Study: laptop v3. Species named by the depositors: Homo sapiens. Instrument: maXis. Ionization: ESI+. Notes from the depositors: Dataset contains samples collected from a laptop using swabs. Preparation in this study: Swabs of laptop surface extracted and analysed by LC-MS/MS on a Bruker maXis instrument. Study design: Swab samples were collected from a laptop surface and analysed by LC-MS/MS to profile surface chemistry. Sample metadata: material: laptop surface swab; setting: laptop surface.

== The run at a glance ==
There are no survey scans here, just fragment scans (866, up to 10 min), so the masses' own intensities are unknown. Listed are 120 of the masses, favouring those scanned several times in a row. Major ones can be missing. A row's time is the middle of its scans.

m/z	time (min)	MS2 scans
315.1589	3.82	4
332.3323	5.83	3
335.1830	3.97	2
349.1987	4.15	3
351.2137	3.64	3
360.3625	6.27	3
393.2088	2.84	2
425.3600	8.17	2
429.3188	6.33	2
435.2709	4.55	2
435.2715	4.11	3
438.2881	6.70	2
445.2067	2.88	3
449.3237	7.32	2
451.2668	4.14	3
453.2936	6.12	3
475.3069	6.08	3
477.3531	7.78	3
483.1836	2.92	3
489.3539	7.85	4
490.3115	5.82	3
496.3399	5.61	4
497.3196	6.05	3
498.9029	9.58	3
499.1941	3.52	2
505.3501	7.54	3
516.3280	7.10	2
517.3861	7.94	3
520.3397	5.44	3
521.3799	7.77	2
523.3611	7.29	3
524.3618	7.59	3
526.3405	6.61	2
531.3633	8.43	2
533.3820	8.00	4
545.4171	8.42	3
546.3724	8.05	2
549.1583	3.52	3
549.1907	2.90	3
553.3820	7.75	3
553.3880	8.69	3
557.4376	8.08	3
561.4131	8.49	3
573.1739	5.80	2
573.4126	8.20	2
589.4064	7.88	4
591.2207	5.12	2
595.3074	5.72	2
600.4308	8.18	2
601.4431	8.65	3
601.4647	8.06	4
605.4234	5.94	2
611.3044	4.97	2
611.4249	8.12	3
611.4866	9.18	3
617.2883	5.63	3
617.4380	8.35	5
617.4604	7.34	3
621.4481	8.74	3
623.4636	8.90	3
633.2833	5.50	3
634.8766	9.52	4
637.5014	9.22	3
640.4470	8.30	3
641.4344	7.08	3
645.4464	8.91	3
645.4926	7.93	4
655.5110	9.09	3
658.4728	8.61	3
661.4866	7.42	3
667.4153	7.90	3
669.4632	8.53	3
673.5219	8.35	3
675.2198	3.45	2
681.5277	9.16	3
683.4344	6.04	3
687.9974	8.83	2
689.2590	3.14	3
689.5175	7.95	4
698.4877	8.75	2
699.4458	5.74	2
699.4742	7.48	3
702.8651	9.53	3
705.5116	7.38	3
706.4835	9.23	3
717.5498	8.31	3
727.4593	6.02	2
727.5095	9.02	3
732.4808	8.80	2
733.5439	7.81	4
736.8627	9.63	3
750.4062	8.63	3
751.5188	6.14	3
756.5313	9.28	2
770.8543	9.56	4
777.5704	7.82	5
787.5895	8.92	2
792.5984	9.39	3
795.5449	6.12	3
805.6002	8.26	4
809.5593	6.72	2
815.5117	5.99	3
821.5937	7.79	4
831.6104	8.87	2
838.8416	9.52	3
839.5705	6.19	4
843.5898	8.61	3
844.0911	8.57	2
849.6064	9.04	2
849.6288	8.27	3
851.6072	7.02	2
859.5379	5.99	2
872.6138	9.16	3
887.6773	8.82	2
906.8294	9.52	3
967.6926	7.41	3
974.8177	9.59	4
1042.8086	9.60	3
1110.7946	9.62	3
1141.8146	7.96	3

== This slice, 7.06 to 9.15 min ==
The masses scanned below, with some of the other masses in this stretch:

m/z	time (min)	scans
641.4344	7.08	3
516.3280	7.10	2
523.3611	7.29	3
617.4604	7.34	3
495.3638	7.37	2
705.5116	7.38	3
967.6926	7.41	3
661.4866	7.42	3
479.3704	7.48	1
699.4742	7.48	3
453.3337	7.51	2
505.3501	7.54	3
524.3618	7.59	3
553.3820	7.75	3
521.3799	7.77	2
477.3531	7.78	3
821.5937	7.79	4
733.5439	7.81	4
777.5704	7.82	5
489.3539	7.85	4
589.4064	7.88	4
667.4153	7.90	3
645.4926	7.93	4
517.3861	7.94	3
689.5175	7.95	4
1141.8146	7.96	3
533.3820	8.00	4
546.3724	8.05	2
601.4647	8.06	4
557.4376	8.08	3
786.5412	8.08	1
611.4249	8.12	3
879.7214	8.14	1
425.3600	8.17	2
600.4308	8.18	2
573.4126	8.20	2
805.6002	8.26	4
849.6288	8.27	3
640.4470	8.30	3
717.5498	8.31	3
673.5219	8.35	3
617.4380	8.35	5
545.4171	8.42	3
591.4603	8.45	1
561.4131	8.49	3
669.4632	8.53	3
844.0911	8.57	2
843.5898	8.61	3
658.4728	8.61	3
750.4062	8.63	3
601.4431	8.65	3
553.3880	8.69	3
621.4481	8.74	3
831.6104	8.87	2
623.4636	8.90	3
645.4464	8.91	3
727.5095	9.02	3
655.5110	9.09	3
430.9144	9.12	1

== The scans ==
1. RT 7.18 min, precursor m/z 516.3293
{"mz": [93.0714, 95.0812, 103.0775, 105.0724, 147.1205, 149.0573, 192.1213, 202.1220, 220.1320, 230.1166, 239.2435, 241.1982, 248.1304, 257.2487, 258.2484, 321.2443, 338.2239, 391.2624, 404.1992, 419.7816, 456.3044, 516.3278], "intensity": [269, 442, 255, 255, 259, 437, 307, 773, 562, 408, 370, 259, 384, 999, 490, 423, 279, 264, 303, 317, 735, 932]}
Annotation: Ion formula probably C28H47NNaO6+.

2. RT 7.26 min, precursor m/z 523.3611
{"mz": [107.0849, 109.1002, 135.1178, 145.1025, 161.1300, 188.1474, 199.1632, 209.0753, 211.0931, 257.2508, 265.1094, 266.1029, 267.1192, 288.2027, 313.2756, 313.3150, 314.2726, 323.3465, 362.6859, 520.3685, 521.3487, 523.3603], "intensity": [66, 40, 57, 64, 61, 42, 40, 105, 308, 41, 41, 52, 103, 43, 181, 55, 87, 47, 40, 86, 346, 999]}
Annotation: Ion formula probably C28H52NaO7+. A better scan would help confirm this.

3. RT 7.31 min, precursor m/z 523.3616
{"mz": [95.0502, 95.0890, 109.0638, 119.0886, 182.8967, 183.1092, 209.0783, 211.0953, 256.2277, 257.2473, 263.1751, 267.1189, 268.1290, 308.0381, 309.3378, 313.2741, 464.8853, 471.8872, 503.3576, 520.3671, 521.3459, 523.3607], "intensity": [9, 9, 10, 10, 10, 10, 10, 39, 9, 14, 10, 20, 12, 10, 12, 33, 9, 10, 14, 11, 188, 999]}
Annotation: Ion formula probably C28H52NaO7+. A better scan would help confirm this.

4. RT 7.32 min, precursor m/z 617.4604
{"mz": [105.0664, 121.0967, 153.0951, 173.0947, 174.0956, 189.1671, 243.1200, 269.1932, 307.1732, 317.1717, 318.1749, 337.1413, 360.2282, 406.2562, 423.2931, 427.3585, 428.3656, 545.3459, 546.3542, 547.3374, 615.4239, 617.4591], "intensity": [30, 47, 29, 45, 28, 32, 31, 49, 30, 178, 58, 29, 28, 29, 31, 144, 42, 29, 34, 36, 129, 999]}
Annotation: Fragments with one fitting formula: 121.0967 C4H13N2O2+. No confident formula. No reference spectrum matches.

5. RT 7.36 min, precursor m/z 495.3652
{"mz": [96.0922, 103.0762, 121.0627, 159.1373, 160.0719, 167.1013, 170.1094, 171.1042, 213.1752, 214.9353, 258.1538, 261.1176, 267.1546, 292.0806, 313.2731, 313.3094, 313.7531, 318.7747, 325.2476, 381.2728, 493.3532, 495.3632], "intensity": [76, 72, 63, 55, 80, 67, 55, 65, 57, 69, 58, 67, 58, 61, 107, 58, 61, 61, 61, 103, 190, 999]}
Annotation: Fragments with one fitting formula: 103.0762 C5H11O2+. No confident formula. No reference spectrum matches.

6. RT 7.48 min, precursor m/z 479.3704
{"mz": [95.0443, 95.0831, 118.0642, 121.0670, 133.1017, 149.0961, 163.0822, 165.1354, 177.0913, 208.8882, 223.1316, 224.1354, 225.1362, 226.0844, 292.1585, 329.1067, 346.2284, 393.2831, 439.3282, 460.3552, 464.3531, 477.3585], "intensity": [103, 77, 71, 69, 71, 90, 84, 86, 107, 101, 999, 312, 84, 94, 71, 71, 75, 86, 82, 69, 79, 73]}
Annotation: Fragments with one fitting formula: 133.1017 C10H13+. No confident formula. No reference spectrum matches.

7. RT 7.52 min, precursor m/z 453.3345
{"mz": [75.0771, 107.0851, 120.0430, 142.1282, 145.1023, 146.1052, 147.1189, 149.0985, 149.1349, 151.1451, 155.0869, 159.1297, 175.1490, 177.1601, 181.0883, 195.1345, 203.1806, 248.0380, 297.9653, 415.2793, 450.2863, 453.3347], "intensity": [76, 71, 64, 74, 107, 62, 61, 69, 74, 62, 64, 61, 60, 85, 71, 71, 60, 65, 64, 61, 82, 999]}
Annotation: Ion formula probably C28H46NaO3+.

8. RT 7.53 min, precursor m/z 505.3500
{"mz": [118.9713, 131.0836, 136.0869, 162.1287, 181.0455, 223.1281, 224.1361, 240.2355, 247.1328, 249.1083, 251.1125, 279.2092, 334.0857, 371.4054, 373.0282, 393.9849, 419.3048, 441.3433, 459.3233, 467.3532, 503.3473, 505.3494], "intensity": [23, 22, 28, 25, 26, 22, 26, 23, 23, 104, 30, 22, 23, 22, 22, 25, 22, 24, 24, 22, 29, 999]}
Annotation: Ion formula probably C30H49O6+. A better scan would help confirm this.

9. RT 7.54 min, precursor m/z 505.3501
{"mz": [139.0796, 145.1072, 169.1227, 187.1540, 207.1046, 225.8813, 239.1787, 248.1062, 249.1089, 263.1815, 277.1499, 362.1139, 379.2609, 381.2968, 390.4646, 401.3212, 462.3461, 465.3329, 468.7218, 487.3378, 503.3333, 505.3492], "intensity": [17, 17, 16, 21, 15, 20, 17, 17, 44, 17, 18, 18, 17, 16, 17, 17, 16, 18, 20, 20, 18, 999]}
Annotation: Ion formula probably C30H49O6+. A better scan would help confirm this.

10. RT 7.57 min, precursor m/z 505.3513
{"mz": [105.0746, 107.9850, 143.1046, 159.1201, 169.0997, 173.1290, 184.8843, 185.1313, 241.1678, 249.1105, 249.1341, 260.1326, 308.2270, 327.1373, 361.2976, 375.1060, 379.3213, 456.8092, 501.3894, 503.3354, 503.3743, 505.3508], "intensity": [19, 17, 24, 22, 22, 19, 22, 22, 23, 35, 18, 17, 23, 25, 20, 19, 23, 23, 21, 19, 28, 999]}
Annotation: Ion formula probably C30H49O6+. A better scan would help confirm this.

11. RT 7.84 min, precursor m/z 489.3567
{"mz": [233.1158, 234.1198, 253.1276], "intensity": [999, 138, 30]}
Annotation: Ion formula probably C30H49O5+. A better scan would help confirm this.
Peak assignments:
  233.1158: C14H17O3+

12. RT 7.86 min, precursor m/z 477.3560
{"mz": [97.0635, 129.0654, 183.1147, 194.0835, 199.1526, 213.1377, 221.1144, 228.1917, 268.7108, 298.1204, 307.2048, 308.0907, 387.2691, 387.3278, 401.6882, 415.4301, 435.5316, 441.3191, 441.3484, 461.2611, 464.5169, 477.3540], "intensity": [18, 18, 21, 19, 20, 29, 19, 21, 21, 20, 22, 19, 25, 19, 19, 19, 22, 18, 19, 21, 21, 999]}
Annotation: Ion formula probably C29H49O5+. A better scan would help confirm this.

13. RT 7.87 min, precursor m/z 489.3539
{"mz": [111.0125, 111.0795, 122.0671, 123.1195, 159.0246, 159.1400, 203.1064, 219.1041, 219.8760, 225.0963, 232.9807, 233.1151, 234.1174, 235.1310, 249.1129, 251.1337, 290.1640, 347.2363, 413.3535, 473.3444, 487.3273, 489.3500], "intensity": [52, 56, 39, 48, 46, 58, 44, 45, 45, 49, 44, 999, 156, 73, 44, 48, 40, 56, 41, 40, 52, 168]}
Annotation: Ion formula probably C30H49O5+. A better scan would help confirm this.

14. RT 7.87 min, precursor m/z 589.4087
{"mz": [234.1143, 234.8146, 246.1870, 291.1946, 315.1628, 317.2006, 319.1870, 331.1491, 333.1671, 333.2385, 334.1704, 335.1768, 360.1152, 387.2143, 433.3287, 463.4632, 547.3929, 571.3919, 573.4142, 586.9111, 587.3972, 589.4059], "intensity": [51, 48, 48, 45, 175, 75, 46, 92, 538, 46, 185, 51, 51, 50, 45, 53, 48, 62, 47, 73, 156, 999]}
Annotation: Ion formula probably C35H57O7+. A better scan would help confirm this.

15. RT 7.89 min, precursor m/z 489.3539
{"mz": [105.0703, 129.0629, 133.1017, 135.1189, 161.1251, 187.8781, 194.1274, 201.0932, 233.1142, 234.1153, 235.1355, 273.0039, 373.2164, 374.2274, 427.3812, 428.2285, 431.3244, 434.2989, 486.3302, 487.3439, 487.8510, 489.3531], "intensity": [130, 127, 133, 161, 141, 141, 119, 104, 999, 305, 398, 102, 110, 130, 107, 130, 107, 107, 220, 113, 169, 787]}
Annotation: Fragments with one fitting formula: 133.1017 C10H13+, 105.0703 C8H9+. No confident formula. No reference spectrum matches.

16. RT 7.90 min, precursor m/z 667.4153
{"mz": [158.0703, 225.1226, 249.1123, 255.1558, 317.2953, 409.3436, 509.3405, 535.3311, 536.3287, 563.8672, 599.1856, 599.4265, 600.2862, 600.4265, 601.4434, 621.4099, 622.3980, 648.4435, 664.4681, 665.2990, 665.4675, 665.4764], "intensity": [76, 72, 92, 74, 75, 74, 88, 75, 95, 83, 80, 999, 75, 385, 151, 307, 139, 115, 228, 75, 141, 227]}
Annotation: Mass differences fit CH2O2 to 621.4099. No confident formula. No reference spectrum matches.

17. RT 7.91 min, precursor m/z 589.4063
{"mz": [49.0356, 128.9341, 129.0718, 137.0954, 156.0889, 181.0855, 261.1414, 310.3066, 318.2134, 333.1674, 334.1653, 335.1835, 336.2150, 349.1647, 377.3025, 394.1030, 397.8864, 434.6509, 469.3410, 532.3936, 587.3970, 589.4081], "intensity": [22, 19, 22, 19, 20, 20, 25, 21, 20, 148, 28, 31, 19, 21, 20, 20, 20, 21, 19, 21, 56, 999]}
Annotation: Ion formula probably C35H57O7+. A better scan would help confirm this.

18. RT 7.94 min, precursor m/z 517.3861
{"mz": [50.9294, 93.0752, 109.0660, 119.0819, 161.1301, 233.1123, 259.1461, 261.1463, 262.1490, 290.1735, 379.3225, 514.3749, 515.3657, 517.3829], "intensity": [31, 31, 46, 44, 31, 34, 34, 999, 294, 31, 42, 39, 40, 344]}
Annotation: Likely formula C30H54O5 ([M+Na]+, ion C30H54NaO5+). A better scan would help confirm this.
Peak assignments:
  261.1463: C14H22NaO3+
  379.3225: C24H43O3+
  517.3829: C30H54NaO5+ precursor

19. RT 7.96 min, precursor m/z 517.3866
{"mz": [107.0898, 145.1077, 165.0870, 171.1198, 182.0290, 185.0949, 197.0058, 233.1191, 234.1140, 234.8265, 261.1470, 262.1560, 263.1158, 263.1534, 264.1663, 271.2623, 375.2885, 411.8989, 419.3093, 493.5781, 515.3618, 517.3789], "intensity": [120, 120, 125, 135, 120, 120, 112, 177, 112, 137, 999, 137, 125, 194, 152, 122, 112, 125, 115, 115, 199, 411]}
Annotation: The ion is C30H54NaO5+. A better scan would help confirm this. Much of the strong signal is not assigned to this ion.

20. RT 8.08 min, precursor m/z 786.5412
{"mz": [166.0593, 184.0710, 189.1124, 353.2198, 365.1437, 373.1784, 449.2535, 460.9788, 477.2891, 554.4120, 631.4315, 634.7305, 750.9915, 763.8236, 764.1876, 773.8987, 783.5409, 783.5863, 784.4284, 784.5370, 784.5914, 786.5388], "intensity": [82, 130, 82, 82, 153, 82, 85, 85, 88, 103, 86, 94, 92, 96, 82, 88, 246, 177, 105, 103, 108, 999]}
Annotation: Ion formula probably C46H77NO7P+.

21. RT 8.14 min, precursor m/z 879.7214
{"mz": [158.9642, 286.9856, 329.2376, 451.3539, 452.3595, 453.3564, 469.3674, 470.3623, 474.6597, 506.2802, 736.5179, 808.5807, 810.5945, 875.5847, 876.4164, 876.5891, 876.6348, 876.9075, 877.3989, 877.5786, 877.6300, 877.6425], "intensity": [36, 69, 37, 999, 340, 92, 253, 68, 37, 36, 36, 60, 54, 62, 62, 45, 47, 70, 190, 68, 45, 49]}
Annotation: Ion formula probably C58H96NaO4+. A better scan would help confirm this.

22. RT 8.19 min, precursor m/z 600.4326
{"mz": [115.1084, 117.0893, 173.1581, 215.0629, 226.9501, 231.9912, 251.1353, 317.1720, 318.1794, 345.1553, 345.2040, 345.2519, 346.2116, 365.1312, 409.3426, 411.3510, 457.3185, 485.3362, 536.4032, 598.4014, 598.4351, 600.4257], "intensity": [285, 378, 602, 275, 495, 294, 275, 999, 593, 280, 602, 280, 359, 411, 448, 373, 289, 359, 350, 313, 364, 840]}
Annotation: Ion formula probably C35H60NaO6+. The selected precursor is its M+1 isotope peak.

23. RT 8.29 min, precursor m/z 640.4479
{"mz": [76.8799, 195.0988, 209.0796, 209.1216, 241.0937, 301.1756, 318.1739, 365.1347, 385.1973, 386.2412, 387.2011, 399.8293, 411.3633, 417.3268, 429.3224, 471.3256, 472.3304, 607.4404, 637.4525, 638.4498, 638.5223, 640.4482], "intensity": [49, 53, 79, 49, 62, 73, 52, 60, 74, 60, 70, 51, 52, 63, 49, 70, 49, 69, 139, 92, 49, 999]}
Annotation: Ion formula probably C37H64NNaO4P+. A better scan would help confirm this.

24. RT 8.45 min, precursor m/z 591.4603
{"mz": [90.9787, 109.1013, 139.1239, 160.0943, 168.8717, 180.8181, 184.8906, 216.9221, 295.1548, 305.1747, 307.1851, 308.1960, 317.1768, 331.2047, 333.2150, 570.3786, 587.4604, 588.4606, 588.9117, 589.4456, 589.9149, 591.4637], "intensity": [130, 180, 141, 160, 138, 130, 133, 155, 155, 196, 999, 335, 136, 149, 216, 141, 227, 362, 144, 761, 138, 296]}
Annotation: Fragments with one fitting formula: 139.1239 C8H15N2+, 109.1013 C8H13+. No confident formula. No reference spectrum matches.

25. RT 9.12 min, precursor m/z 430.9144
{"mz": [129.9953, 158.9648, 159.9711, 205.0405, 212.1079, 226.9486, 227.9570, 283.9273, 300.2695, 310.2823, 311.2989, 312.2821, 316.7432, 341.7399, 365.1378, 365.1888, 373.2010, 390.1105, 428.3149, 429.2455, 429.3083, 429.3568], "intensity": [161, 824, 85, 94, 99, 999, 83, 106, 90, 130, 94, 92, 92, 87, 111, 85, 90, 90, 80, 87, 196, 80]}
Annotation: Likely salt cluster ion. A better scan would help confirm this.

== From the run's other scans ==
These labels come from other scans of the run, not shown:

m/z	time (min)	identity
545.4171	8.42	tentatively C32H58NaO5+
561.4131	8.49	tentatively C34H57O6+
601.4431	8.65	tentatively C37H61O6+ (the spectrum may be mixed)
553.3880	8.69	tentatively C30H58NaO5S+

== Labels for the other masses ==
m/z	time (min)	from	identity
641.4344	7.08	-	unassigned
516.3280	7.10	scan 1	tentatively C28H47NNaO6+
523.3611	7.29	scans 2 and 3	tentatively C28H52NaO7+
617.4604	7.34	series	probably a PEG-type polymer or detergent, in a series 44.026 Da apart in neutral mass
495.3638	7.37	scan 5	unassigned
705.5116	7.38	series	probably a PEG-type polymer or detergent, in a series 44.026 Da apart in neutral mass
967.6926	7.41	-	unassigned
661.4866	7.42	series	probably a PEG-type polymer or detergent, in a series 44.026 Da apart in neutral mass
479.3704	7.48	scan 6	unassigned
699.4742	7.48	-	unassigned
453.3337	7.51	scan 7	tentatively C28H46NaO3+
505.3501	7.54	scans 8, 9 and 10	tentatively C30H49O6+
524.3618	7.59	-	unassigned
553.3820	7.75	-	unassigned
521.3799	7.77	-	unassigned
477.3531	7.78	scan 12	tentatively C29H49O5+
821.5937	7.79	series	probably a PEG-type polymer or detergent, in a series 44.026 Da apart in neutral mass
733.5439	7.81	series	probably a PEG-type polymer or detergent, in a series 44.026 Da apart in neutral mass
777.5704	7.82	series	probably a PEG-type polymer or detergent, in a series 44.026 Da apart in neutral mass
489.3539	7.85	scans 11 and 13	tentatively C30H49O5+
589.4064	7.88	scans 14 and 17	tentatively C35H57O7+
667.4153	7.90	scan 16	unassigned
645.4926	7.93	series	probably a PEG-type polymer or detergent, in a series 44.026 Da apart in neutral mass
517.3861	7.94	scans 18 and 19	probably C30H54O5 [M+Na]+
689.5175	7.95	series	probably a PEG-type polymer or detergent, in a series 44.026 Da apart in neutral mass
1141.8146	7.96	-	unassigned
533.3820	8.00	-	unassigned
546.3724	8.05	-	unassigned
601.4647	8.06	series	probably a PEG-type polymer or detergent, in a series 44.026 Da apart in neutral mass
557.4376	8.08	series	probably a PEG-type polymer or detergent, in a series 44.026 Da apart in neutral mass
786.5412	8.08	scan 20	tentatively C46H77NO7P+
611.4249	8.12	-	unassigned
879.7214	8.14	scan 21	tentatively C58H96NaO4+
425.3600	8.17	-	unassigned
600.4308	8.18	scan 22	perhaps an isotope peak of C35H60NaO6+
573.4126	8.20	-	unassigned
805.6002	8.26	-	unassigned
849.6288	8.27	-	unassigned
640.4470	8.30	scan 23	tentatively C37H64NNaO4P+
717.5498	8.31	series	probably a PEG-type polymer or detergent, in a series 44.026 Da apart in neutral mass
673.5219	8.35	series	probably a PEG-type polymer or detergent, in a series 44.026 Da apart in neutral mass
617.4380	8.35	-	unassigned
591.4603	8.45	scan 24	unassigned
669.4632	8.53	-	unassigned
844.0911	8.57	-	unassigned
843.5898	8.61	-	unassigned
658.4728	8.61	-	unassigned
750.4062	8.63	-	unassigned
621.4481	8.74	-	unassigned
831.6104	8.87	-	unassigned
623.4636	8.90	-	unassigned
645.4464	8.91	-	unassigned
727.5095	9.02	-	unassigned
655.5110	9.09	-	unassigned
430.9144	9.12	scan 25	probably a salt cluster ion